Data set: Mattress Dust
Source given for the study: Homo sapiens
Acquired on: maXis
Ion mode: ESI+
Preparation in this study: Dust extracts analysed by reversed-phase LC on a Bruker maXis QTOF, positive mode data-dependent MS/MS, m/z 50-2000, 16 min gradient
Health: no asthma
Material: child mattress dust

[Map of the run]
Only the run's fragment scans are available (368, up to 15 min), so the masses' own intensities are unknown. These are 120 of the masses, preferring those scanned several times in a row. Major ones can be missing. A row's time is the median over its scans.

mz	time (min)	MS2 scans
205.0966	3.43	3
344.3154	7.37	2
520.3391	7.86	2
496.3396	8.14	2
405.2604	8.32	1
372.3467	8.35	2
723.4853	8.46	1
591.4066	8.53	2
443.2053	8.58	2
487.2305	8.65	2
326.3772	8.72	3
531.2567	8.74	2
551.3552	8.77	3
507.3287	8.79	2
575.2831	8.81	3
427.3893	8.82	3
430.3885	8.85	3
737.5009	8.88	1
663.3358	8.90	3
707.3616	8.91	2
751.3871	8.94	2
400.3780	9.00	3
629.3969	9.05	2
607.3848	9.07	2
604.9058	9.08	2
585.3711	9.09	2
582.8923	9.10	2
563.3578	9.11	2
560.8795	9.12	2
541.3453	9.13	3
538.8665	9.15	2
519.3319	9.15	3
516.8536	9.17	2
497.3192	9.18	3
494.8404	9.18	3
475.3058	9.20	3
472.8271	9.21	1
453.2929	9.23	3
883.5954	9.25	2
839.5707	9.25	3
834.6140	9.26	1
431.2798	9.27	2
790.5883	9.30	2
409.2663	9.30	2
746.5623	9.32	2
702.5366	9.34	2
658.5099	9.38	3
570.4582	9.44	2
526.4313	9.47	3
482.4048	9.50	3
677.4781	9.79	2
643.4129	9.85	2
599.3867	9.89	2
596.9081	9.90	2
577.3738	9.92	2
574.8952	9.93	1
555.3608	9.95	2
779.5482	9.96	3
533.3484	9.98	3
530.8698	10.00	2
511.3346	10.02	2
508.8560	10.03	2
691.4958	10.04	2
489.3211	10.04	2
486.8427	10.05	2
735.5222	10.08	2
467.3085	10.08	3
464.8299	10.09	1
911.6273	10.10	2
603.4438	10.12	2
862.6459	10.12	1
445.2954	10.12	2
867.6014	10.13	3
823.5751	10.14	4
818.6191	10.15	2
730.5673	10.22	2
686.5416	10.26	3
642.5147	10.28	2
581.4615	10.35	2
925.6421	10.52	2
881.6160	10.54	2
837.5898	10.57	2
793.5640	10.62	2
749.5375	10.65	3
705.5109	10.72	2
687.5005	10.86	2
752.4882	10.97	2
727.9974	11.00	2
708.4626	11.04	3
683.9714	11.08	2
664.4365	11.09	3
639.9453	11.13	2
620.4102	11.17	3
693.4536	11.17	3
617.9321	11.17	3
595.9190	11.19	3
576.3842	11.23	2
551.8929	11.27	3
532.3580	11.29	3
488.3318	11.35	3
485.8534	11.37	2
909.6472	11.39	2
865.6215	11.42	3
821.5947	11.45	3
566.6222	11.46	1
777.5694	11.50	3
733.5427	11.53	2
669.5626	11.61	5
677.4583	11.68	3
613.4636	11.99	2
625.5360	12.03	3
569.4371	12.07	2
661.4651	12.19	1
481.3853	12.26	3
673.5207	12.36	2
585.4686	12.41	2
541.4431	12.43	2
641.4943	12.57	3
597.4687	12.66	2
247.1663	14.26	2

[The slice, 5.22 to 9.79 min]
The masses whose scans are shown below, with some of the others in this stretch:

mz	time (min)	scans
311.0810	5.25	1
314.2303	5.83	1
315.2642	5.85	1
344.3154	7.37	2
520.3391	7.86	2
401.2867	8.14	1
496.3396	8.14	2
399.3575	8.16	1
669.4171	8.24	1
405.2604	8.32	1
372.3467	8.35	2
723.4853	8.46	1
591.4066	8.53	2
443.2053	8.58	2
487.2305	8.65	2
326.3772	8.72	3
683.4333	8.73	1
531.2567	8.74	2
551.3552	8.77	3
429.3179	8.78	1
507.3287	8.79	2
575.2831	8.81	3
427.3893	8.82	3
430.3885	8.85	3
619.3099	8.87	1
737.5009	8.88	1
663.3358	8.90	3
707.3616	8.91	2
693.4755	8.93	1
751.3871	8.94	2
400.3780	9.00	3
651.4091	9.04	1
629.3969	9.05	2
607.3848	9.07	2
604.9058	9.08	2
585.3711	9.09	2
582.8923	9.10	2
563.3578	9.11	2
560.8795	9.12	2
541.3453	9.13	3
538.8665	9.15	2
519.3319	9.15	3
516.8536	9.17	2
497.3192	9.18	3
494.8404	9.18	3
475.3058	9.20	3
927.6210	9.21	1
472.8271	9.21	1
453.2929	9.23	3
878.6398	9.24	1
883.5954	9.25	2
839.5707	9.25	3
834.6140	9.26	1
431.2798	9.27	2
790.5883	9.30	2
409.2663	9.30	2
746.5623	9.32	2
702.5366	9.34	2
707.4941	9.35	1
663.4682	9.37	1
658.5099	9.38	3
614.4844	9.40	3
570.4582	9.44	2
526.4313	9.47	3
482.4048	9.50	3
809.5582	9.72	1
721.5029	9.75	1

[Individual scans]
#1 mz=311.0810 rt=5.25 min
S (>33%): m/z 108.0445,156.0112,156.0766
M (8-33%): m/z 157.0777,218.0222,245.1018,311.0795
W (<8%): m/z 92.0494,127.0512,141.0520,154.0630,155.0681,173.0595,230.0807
Likely Sulfadimethoxine, COc1cc(NS(=O)(=O)c2ccc(N)cc2)nc(OC)n1 (C12H14N4O4S, [M+H]+). Class: Benzene and substituted derivatives.
Peaks:
92.0494 C6H6N+
108.0445 C6H6NO+
127.0512 C5H7N2O2+
156.0112 C6H6NO2S+
156.0766 C6H10N3O2+
218.0222 C6H8N3O4S+ (C6H7N lost)
245.1018 C12H13N4O2+ (H2O2S lost)
311.0795 C12H15N4O4S+ precursor
Chance of each structure for C12H14N4O4S [M+H]+:
Sulfadimethoxine, COc1cc(NS(=O)(=O)c2ccc(N)cc2)nc(OC)n1 0.78
sulphamoprine, COc1cc(OC)nc(NS(=O)(=O)c2ccc(N)cc2)n1 0.09
Sulfadoxine, COc1ncnc(NS(=O)(=O)c2ccc(N)cc2)c1OC 0.05
not listed 0.08

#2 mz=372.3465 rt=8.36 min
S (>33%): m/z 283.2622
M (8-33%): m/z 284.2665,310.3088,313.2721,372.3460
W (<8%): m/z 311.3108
Ion C22H46NO3+, likely [M+H]+ of C22H45NO3; structure open.
Peaks:
283.2622 C18H35O2+ (C4H11NO lost)
310.3088 C20H40NO+ (C2H6O2 lost)
313.2721 C19H37O3+ (C3H9N lost)
372.3460 C22H46NO3+ precursor
Chance of each structure for C22H46NO3 [M]+:
2-hexadecanoyloxyethyl-(2-hydroxyethyl)-dimethylazanium, CCCCCCCCCCCCCCCC(=O)OCC[N+](C)(C)CCO 0.11
not listed 0.89

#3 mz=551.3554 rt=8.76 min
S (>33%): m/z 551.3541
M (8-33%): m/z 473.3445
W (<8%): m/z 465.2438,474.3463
Tentative composition C29H52NaO8+.

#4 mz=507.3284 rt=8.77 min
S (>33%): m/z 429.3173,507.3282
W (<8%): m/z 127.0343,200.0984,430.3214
Tentative composition C29H47O7+. This scan alone may not settle the call.

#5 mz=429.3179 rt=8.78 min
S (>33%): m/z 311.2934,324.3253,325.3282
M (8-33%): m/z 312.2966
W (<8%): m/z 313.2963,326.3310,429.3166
The ion is C22H46NaO6+. Another ion of the same compound would help confirm this.

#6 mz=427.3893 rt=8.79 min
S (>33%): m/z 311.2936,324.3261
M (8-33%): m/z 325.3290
[M+H]+ of C25H50N2O3; a weak lead is carboxymethyl-dimethyl-[3-(octadecanoylamino)propyl]azanium, CCCCCCCCCCCCCCCCCC(=O)NCCC[N+](C)(C)CC(=O)[O-] or something close to it.
Peaks:
311.2936 C20H39O2+
324.3261 C21H42NO+

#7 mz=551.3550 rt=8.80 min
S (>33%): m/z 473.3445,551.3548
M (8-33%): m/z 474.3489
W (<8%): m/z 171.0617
Tentative composition C29H52NaO8+.

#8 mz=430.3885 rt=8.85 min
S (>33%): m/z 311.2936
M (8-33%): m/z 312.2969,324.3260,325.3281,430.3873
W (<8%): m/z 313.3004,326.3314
[M]+ of C25H52NO4; a weak lead is bis(2-hydroxyethyl)-methyl-(2-octadecanoyloxyethyl)azanium, CCCCCCCCCCCCCCCCCC(=O)OCC[N+](C)(CCO)CCO or something close to it.
Peaks:
311.2936 C20H39O2+
324.3260 C21H42NO+
430.3873 C25H52NO4+ precursor

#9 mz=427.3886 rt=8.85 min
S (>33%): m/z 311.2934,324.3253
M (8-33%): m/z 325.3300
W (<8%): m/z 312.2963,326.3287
[M+H]+ of C25H50N2O3; a weak lead is carboxymethyl-dimethyl-[3-(octadecanoylamino)propyl]azanium, CCCCCCCCCCCCCCCCCC(=O)NCCC[N+](C)(C)CC(=O)[O-] or something close to it.
Peaks:
311.2934 C20H39O2+
324.3253 C21H42NO+

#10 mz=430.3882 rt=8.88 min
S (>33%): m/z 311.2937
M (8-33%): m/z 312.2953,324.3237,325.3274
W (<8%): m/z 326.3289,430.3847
[M]+ of C25H52NO4; a weak lead is bis(2-hydroxyethyl)-methyl-(2-octadecanoyloxyethyl)azanium, CCCCCCCCCCCCCCCCCC(=O)OCC[N+](C)(CCO)CCO or something close to it.
Peaks:
311.2937 C20H39O2+
324.3237 C21H42NO+
430.3847 C25H52NO4+ precursor

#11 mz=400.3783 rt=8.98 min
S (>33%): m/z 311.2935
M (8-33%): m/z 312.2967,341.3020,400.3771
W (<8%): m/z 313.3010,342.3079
[M]+ of C24H50NO3; a weak lead is 2-hydroxyethyl-dimethyl-(2-octadecanoyloxyethyl)azanium, CCCCCCCCCCCCCCCCCC(=O)OCC[N+](C)(C)CCO or something close to it.
Peaks:
311.2935 C20H39O2+ (C4H11NO lost)
341.3020 C21H41O3+ (C3H9N lost)
400.3771 C24H50NO3+ precursor

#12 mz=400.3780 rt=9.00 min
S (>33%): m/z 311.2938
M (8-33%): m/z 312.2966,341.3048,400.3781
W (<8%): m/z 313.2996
[M]+ of C24H50NO3; a weak lead is 2-hydroxyethyl-dimethyl-(2-octadecanoyloxyethyl)azanium, CCCCCCCCCCCCCCCCCC(=O)OCC[N+](C)(C)CCO or something close to it.
Peaks:
311.2938 C20H39O2+ (C4H11NO lost)
341.3048 C21H41O3+ (C3H9N lost)
400.3781 C24H50NO3+ precursor

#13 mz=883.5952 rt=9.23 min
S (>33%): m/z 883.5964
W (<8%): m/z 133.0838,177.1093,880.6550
Tentative composition C43H88NaO16+. Another ion of the same compound would help confirm this.

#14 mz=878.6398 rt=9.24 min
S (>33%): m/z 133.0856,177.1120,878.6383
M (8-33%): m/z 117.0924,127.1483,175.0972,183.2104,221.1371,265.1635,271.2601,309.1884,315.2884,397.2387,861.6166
Tentative composition C43H92NO16+.
Peaks:
117.0924 C6H13O2+
127.1483 C9H19+
175.0972 C8H15O4+
183.2104 C13H27+
221.1371 C10H21O5+
265.1635 C12H25O6+
271.2601 C17H35O2+
315.2884 C19H39O3+
861.6166 C43H89O16+ (NH3 lost)
878.6383 C43H92NO16+ precursor
Chance of each structure for C43H88O16 [M+NH4]+:
CCCCCCCCCCCCCOCCOCCOCCOCCOCCOCCOCCOCCOCCOCCOCCOCCOCCOCCOCCO 0.42
CC(C)CCCCCCCCCCOCCOCCOCCOCCOCCOCCOCCOCCOCCOCCOCCOCCOCCOCCOCCO 0.07
not listed 0.51

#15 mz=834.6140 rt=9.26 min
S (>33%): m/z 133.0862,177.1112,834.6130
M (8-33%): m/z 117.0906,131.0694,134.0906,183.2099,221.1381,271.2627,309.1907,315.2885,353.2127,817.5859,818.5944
Tentative composition C41H88NO15+.
Peaks:
117.0906 C6H13O2+
131.0694 C6H11O3+
183.2099 C13H27+
221.1381 C10H21O5+
271.2627 C17H35O2+
309.1907 C14H29O7+
315.2885 C19H39O3+
817.5859 C41H85O15+ (NH3 lost)
834.6130 C41H88NO15+ precursor
Chance of each structure for C41H84O15 [M+NH4]+:
CCCCCCCCCCCCCOCCOCCOCCOCCOCCOCCOCCOCCOCCOCCOCCOCCOCCOCCO 0.33
CC(C)CCCCCCCCCCOCCOCCOCCOCCOCCOCCOCCOCCOCCOCCOCCOCCOCCOCCO 0.08
not listed 0.59

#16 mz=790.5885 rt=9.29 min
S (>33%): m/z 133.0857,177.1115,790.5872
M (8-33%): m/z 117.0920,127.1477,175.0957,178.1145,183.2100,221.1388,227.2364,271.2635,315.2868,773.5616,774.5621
Tentative composition C39H84NO14+.
Peaks:
117.0920 C6H13O2+
127.1477 C9H19+
175.0957 C8H15O4+
183.2100 C13H27+
221.1388 C10H21O5+
227.2364 C15H31O+
271.2635 C17H35O2+
315.2868 C19H39O3+
773.5616 C39H81O14+ (NH3 lost)
774.5621 C38H80NO14+ (CH4 lost)
790.5872 C39H84NO14+ precursor
Chance of each structure for C39H80O14 [M+NH4]+:
CCCCCCCCCCCCCOCCOCCOCCOCCOCCOCCOCCOCCOCCOCCOCCOCCOCCO 0.22
CC(C)CCCCCCCCCCOCCOCCOCCOCCOCCOCCOCCOCCOCCOCCOCCOCCOCCO 0.04
not listed 0.74

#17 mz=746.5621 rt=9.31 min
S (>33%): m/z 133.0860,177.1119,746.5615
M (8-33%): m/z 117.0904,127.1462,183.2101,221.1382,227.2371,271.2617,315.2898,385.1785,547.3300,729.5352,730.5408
Neutral losses: NH3 to 729.5352. Small ions: 127.1462 C9H19+. Tentative formulas, best first: C44H76NO8+ 0.19; C41H81NO8P+ 0.08.

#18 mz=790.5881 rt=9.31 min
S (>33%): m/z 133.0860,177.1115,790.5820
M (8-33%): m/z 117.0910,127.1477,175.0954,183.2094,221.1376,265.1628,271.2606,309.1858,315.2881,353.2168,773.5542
Tentative composition C39H84NO14+.
Peaks:
117.0910 C6H13O2+
127.1477 C9H19+
175.0954 C8H15O4+
183.2094 C13H27+
221.1376 C10H21O5+
265.1628 C12H25O6+
271.2606 C17H35O2+
309.1858 C21H25O2+
315.2881 C19H39O3+
353.2168 C16H33O8+
773.5542 C39H81O14+ (NH3 lost)
790.5820 C39H84NO14+ precursor
Chance of each structure for C39H80O14 [M+NH4]+:
CCCCCCCCCCCCCOCCOCCOCCOCCOCCOCCOCCOCCOCCOCCOCCOCCOCCO 0.22
CC(C)CCCCCCCCCCOCCOCCOCCOCCOCCOCCOCCOCCOCCOCCOCCOCCOCCO 0.04
not listed 0.74

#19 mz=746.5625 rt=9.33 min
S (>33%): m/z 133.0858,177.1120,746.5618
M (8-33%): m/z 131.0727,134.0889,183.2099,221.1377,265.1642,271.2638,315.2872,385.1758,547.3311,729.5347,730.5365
Tentative composition C37H80NO13+.
Peaks:
183.2099 C13H27+
221.1377 C10H21O5+
265.1642 C12H25O6+
271.2638 C17H35O2+
315.2872 C19H39O3+
547.3311 C24H51O13+
729.5347 C37H77O13+ (NH3 lost)
746.5618 C37H80NO13+ precursor
Chance of each structure for C37H76O13 [M+NH4]+:
CCCCCCCCCCCCCOCCOCCOCCOCCOCCOCCOCCOCCOCCOCCOCCOCCO 0.28
CC(C)CCCCCCCCCCOCCOCCOCCOCCOCCOCCOCCOCCOCCOCCOCCOCCO 0.04
CCCCCCC(CCCCC)COCCOCCOCCOCCOCCOCCOCCOCCOCCOCCOCCOCCO 0.03
not listed 0.65

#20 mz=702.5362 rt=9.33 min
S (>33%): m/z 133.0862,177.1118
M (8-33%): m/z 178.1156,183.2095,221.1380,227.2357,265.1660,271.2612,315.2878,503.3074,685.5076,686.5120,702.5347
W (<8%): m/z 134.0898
Ion C35H76NO12+, likely [M+NH4]+ of C35H72O12; structure open. Class: Organooxygen compounds.
Peaks:
183.2095 C13H27+
221.1380 C10H21O5+
227.2357 C15H31O+
265.1660 C12H25O6+
271.2612 C17H35O2+
315.2878 C19H39O3+
503.3074 C22H47O12+
685.5076 C35H73O12+ (NH3 lost)
686.5120 C34H72NO12+ (CH4 lost)
702.5347 C35H76NO12+ precursor
Chance of each structure for C35H72O12 [M+NH4]+:
CCCCCCCCCCCCCOCCOCCOCCOCCOCCOCCOCCOCCOCCOCCOCCO 0.32
CC(C)CCCCCCCCCCOCCOCCOCCOCCOCCOCCOCCOCCOCCOCCOCCO 0.04
not listed 0.64

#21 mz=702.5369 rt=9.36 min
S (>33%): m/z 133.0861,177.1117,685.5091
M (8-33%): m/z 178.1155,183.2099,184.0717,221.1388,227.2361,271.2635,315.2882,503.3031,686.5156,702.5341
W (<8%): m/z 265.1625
Ion C35H76NO12+, likely [M+NH4]+ of C35H72O12; structure open.
Peaks:
183.2099 C13H27+
221.1388 C10H21O5+
227.2361 C15H31O+
265.1625 C12H25O6+
271.2635 C17H35O2+
315.2882 C19H39O3+
503.3031 C22H47O12+
685.5091 C35H73O12+ (NH3 lost)
702.5341 C35H76NO12+ precursor
Chance of each structure for C35H72O12 [M+NH4]+:
CCCCCCCCCCCCCOCCOCCOCCOCCOCCOCCOCCOCCOCCOCCOCCO 0.32
CC(C)CCCCCCCCCCOCCOCCOCCOCCOCCOCCOCCOCCOCCOCCOCCO 0.04
not listed 0.64

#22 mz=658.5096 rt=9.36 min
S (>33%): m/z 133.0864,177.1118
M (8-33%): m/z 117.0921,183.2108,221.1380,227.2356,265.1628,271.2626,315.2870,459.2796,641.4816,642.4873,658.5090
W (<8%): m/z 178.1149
[M+NH4]+ of C33H68O11; a weak lead is C13-Alcohol-10-ethoxylate, CCCCCCCCCCCCCOCCOCCOCCOCCOCCOCCOCCOCCOCCOCCO or something close to it.
Peaks:
117.0921 C6H13O2+
183.2108 C13H27+
221.1380 C10H21O5+
227.2356 C15H31O+
265.1628 C12H25O6+
271.2626 C17H35O2+
315.2870 C19H39O3+
459.2796 C20H43O11+
641.4816 C33H69O11+ (NH3 lost)
658.5090 C33H72NO11+ precursor
Chance of each structure for C33H68O11 [M+NH4]+:
C13-Alcohol-10-ethoxylate, CCCCCCCCCCCCCOCCOCCOCCOCCOCCOCCOCCOCCOCCOCCO 0.40
CC(C)CCCCCCCCCCOCCOCCOCCOCCOCCOCCOCCOCCOCCOCCO 0.07
not listed 0.53

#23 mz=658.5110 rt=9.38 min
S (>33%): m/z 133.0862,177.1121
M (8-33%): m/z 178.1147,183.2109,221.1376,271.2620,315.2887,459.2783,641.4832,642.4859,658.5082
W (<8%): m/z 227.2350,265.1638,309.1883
[M+NH4]+ of C33H68O11; a weak lead is C13-Alcohol-10-ethoxylate, CCCCCCCCCCCCCOCCOCCOCCOCCOCCOCCOCCOCCOCCOCCO or something close to it.
Peaks:
183.2109 C13H27+
221.1376 C10H21O5+
227.2350 C15H31O+
265.1638 C12H25O6+
271.2620 C17H35O2+
315.2887 C19H39O3+
459.2783 C20H43O11+
641.4832 C33H69O11+ (NH3 lost)
658.5082 C33H72NO11+ precursor
Chance of each structure for C33H68O11 [M+NH4]+:
C13-Alcohol-10-ethoxylate, CCCCCCCCCCCCCOCCOCCOCCOCCOCCOCCOCCOCCOCCOCCO 0.41
CC(C)CCCCCCCCCCOCCOCCOCCOCCOCCOCCOCCOCCOCCOCCO 0.04
not listed 0.55

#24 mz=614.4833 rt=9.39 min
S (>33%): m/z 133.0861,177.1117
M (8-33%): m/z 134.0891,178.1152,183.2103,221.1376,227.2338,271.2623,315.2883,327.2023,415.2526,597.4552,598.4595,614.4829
[M+NH4]+ of C31H64O10; a weak lead is CCCCCCCCCCCCCOCCOCCOCCOCCOCCOCCOCCOCCOCCO or something close to it.
Peaks:
183.2103 C13H27+
221.1376 C10H21O5+
271.2623 C17H35O2+
315.2883 C19H39O3+
327.2023 C14H31O8+
415.2526 C18H39O10+
597.4552 C31H65O10+ (NH3 lost)
614.4829 C31H68NO10+ precursor
Chance of each structure for C31H64O10 [M+NH4]+:
CCCCCCCCCCCCCOCCOCCOCCOCCOCCOCCOCCOCCOCCO 0.37
CC(C)CCCCCCCCCCOCCOCCOCCOCCOCCOCCOCCOCCOCCO 0.06
CCCCCCCCCCC(C)COCCOCCOCCOCCOCCOCCOCCOCCOCCO 0.04
not listed 0.53

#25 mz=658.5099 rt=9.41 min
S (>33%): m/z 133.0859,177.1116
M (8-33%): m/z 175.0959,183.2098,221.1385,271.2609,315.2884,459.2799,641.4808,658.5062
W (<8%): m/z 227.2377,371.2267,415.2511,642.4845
Ion C33H72NO11+, likely [M+NH4]+ of C33H68O11; structure open.
Peaks:
175.0959 C8H15O4+
183.2098 C13H27+
221.1385 C10H21O5+
227.2377 C15H31O+
271.2609 C17H35O2+
315.2884 C19H39O3+
371.2267 C16H35O9+
415.2511 C18H39O10+
459.2799 C20H43O11+
641.4808 C33H69O11+ (NH3 lost)
658.5062 C33H72NO11+ precursor
Chance of each structure for C33H68O11 [M+NH4]+:
C13-Alcohol-10-ethoxylate, CCCCCCCCCCCCCOCCOCCOCCOCCOCCOCCOCCOCCOCCOCCO 0.26
CC(C)CCCCCCCCCCOCCOCCOCCOCCOCCOCCOCCOCCOCCOCCO 0.09
not listed 0.65

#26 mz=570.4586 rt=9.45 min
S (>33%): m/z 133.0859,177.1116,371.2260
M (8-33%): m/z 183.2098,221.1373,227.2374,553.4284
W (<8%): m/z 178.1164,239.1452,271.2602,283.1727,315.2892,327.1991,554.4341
Ion C29H64NO9+, likely [M+NH4]+ of C29H60O9; structure open.
Peaks:
183.2098 C13H27+
221.1373 C10H21O5+
227.2374 C15H31O+
239.1452 C17H19O+
271.2602 C17H35O2+
283.1727 C12H27O7+
327.1991 C14H31O8+
371.2260 C16H35O9+
553.4284 C29H61O9+ (NH3 lost)
Chance of each structure for C29H60O9 [M+NH4]+:
CCCCCCCCCCCC(C)OCCOCCOCCOCCOCCOCCOCCOCCO 0.27
CCCCCCCCCCCCCOCCOCCOCCOCCOCCOCCOCCOCCO 0.18
not listed 0.55

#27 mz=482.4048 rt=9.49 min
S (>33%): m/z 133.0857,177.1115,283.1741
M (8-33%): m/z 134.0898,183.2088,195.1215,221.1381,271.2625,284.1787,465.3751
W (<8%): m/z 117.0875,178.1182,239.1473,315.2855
Ion C25H56NO7+, likely [M+NH4]+ of C25H52O7; structure open.
Peaks:
183.2088 C13H27+
195.1215 C8H19O5+
239.1473 C10H23O6+
283.1741 C12H27O7+
465.3751 C25H53O7+ (NH3 lost)
Chance of each structure for C25H52O7 [M+NH4]+:
CCCCCCCCCCCCCOCCOCCOCCOCCOCCOCCO 0.24
CCCCCCCCCCCC(C)OCCOCCOCCOCCOCCOCCO (in silico) 0.08
not listed 0.68

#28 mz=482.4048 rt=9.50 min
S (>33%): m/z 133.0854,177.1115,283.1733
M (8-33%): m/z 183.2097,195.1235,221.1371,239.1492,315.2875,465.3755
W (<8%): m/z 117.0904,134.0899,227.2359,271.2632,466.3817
Ion C25H56NO7+, likely [M+NH4]+ of C25H52O7; structure open.
Peaks:
117.0904 C6H13O2+
183.2097 C13H27+
195.1235 C8H19O5+
227.2359 C15H31O+
239.1492 C10H23O6+
283.1733 C12H27O7+
465.3755 C25H53O7+ (NH3 lost)
Chance of each structure for C25H52O7 [M+NH4]+:
CCCCCCCCCCCCCOCCOCCOCCOCCOCCOCCO 0.24
CCCCCCCCCCCC(C)OCCOCCOCCOCCOCCOCCO (in silico) 0.08
not listed 0.68

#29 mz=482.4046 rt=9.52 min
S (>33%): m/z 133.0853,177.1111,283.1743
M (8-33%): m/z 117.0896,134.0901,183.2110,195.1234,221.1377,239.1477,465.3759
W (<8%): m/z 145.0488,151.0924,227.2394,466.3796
Ion C25H56NO7+, likely [M+NH4]+ of C25H52O7; structure open. Class: Organooxygen compounds.
Peaks:
117.0896 C6H13O2+
145.0488 C6H9O4+
183.2110 C13H27+
195.1234 C8H19O5+
227.2394 C15H31O+
239.1477 C10H23O6+
283.1743 C12H27O7+
465.3759 C25H53O7+ (NH3 lost)
Chance of each structure for C25H52O7 [M+NH4]+:
CCCCCCCCCCCCCOCCOCCOCCOCCOCCOCCO 0.24
CCCCCCCCCCCC(C)OCCOCCOCCOCCOCCOCCO (in silico) 0.08
not listed 0.68

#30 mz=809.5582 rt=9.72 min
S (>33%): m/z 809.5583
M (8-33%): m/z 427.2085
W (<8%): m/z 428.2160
Ion C40H82NaO14+, likely [M+Na]+ of C40H82O14; structure open. Another ion of the same compound would help confirm this.

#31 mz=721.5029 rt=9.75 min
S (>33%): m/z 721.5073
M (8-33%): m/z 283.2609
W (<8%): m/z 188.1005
Ion C36H74NaO12+, likely [M+Na]+ of C36H74O12; structure open. Another ion of the same compound would help confirm this.
Peaks:
283.2609 C18H35O2+
721.5073 C36H74NaO12+ precursor

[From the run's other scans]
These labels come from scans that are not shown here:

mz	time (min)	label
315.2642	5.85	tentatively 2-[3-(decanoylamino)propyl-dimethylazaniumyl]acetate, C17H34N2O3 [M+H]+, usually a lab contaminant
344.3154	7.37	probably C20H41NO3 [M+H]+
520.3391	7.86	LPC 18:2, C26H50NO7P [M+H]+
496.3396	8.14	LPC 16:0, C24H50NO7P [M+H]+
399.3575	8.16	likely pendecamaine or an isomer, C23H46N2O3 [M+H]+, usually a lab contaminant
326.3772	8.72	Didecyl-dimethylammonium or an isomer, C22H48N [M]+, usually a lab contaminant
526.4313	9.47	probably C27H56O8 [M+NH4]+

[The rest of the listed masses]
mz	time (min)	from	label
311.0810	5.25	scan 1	likely Sulfadimethoxine, C12H14N4O4S [M+H]+, often an added standard
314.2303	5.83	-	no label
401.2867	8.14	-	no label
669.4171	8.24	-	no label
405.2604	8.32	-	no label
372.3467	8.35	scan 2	probably C22H45NO3 [M+H]+
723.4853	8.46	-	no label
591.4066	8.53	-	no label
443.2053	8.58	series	likely a PEG-type polymer or detergent, one of a series 44.026 Da apart in neutral mass
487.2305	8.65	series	likely a PEG-type polymer or detergent, one of a series 44.026 Da apart in neutral mass
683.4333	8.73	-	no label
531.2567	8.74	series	likely a PEG-type polymer or detergent, one of a series 44.026 Da apart in neutral mass
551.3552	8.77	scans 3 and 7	tentatively C29H52NaO8+
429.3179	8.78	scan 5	probably C22H46NaO6+
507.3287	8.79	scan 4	tentatively C29H47O7+
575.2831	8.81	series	likely a PEG-type polymer or detergent, one of a series 44.026 Da apart in neutral mass
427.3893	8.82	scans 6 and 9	tentatively carboxymethyl-dimethyl-[3-(octadecanoylamino)propyl]azanium or an isomer, C25H50N2O3 [M+H]+, usually a lab contaminant
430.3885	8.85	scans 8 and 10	tentatively bis(2-hydroxyethyl)-methyl-(2-octadecanoyloxyethyl)azanium or an isomer, C25H52NO4 [M]+, usually a lab contaminant
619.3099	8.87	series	likely a PEG-type polymer or detergent, one of a series 44.026 Da apart in neutral mass
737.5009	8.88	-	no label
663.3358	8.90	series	likely a PEG-type polymer or detergent, one of a series 44.026 Da apart in neutral mass
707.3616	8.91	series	likely a PEG-type polymer or detergent, one of a series 44.026 Da apart in neutral mass
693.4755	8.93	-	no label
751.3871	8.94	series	likely a PEG-type polymer or detergent, one of a series 44.026 Da apart in neutral mass
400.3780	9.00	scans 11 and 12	tentatively 2-hydroxyethyl-dimethyl-(2-octadecanoyloxyethyl)azanium or an isomer, C24H50NO3 [M]+, usually a lab contaminant
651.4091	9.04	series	likely a PEG-type polymer or detergent, one of a series 44.026 Da apart in neutral mass
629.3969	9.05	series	likely a PEG-type polymer or detergent, one of a series 44.026 Da apart in neutral mass
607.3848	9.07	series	likely a PEG-type polymer or detergent, one of a series 44.026 Da apart in neutral mass
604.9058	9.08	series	likely a PEG-type polymer or detergent, one of a series 44.026 Da apart in neutral mass
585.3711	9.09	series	likely a PEG-type polymer or detergent, one of a series 44.026 Da apart in neutral mass
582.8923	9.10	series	likely a PEG-type polymer or detergent, one of a series 44.026 Da apart in neutral mass
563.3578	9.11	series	likely a PEG-type polymer or detergent, one of a series 44.026 Da apart in neutral mass
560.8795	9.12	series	likely a PEG-type polymer or detergent, one of a series 44.026 Da apart in neutral mass
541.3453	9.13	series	likely a PEG-type polymer or detergent, one of a series 44.026 Da apart in neutral mass
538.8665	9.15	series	likely a PEG-type polymer or detergent, one of a series 44.026 Da apart in neutral mass
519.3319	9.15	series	likely a PEG-type polymer or detergent, one of a series 44.026 Da apart in neutral mass
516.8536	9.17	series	likely a PEG-type polymer or detergent, one of a series 44.026 Da apart in neutral mass
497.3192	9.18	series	likely a PEG-type polymer or detergent, one of a series 44.026 Da apart in neutral mass
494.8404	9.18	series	likely a PEG-type polymer or detergent, one of a series 44.026 Da apart in neutral mass
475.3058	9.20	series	likely a PEG-type polymer or detergent, one of a series 44.026 Da apart in neutral mass
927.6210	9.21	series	likely a PEG-type polymer or detergent, one of a series 44.026 Da apart in neutral mass
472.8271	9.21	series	likely a PEG-type polymer or detergent, one of a series 44.026 Da apart in neutral mass
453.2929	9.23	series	likely a PEG-type polymer or detergent, one of a series 44.026 Da apart in neutral mass
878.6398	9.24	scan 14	tentatively C43H92NO16+
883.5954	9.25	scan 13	tentatively C43H88NaO16+, in a PEG-type series, so probably a contaminant
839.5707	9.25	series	likely a PEG-type polymer or detergent, one of a series 44.026 Da apart in neutral mass
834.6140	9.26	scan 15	tentatively C41H88NO15+
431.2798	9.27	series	likely a PEG-type polymer or detergent, one of a series 44.026 Da apart in neutral mass
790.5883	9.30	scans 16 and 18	tentatively C39H84NO14+
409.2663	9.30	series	likely a PEG-type polymer or detergent, one of a series 44.026 Da apart in neutral mass
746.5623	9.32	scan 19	tentatively C37H80NO13+
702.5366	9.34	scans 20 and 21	probably C35H72O12 [M+NH4]+
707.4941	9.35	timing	probably [M+Na]+ of the molecule that gives 702.5366 (C35H72O12)
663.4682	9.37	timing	probably [M+Na]+ of the molecule that gives 658.5099 (tentatively C13-Alcohol-10-ethoxylate or an isomer), usually a lab contaminant
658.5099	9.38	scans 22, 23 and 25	tentatively C13-Alcohol-10-ethoxylate or an isomer, C33H68O11 [M+NH4]+, usually a lab contaminant
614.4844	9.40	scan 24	tentatively CCCCCCCCCCCCCOCCOCCOCCOCCOCCOCCOCCOCCOCCO or an isomer, C31H64O10 [M+NH4]+, usually a lab contaminant
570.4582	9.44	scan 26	probably C29H60O9 [M+NH4]+
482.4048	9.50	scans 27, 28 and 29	probably C25H52O7 [M+NH4]+
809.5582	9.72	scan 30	probably C40H82O14 [M+Na]+
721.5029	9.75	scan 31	probably C36H74O12 [M+Na]+

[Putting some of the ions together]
- At 9.34 min, 2 masses probably come from one molecule, C35H72O12: 702.5366 [M+NH4]+ and 707.4941 [M+Na]+.
- At 9.38 min, 2 masses probably come from one molecule, tentatively C13-Alcohol-10-ethoxylate or an isomer (C33H68O11), usually a lab contaminant: 658.5099 [M+NH4]+ and 663.4682 [M+Na]+.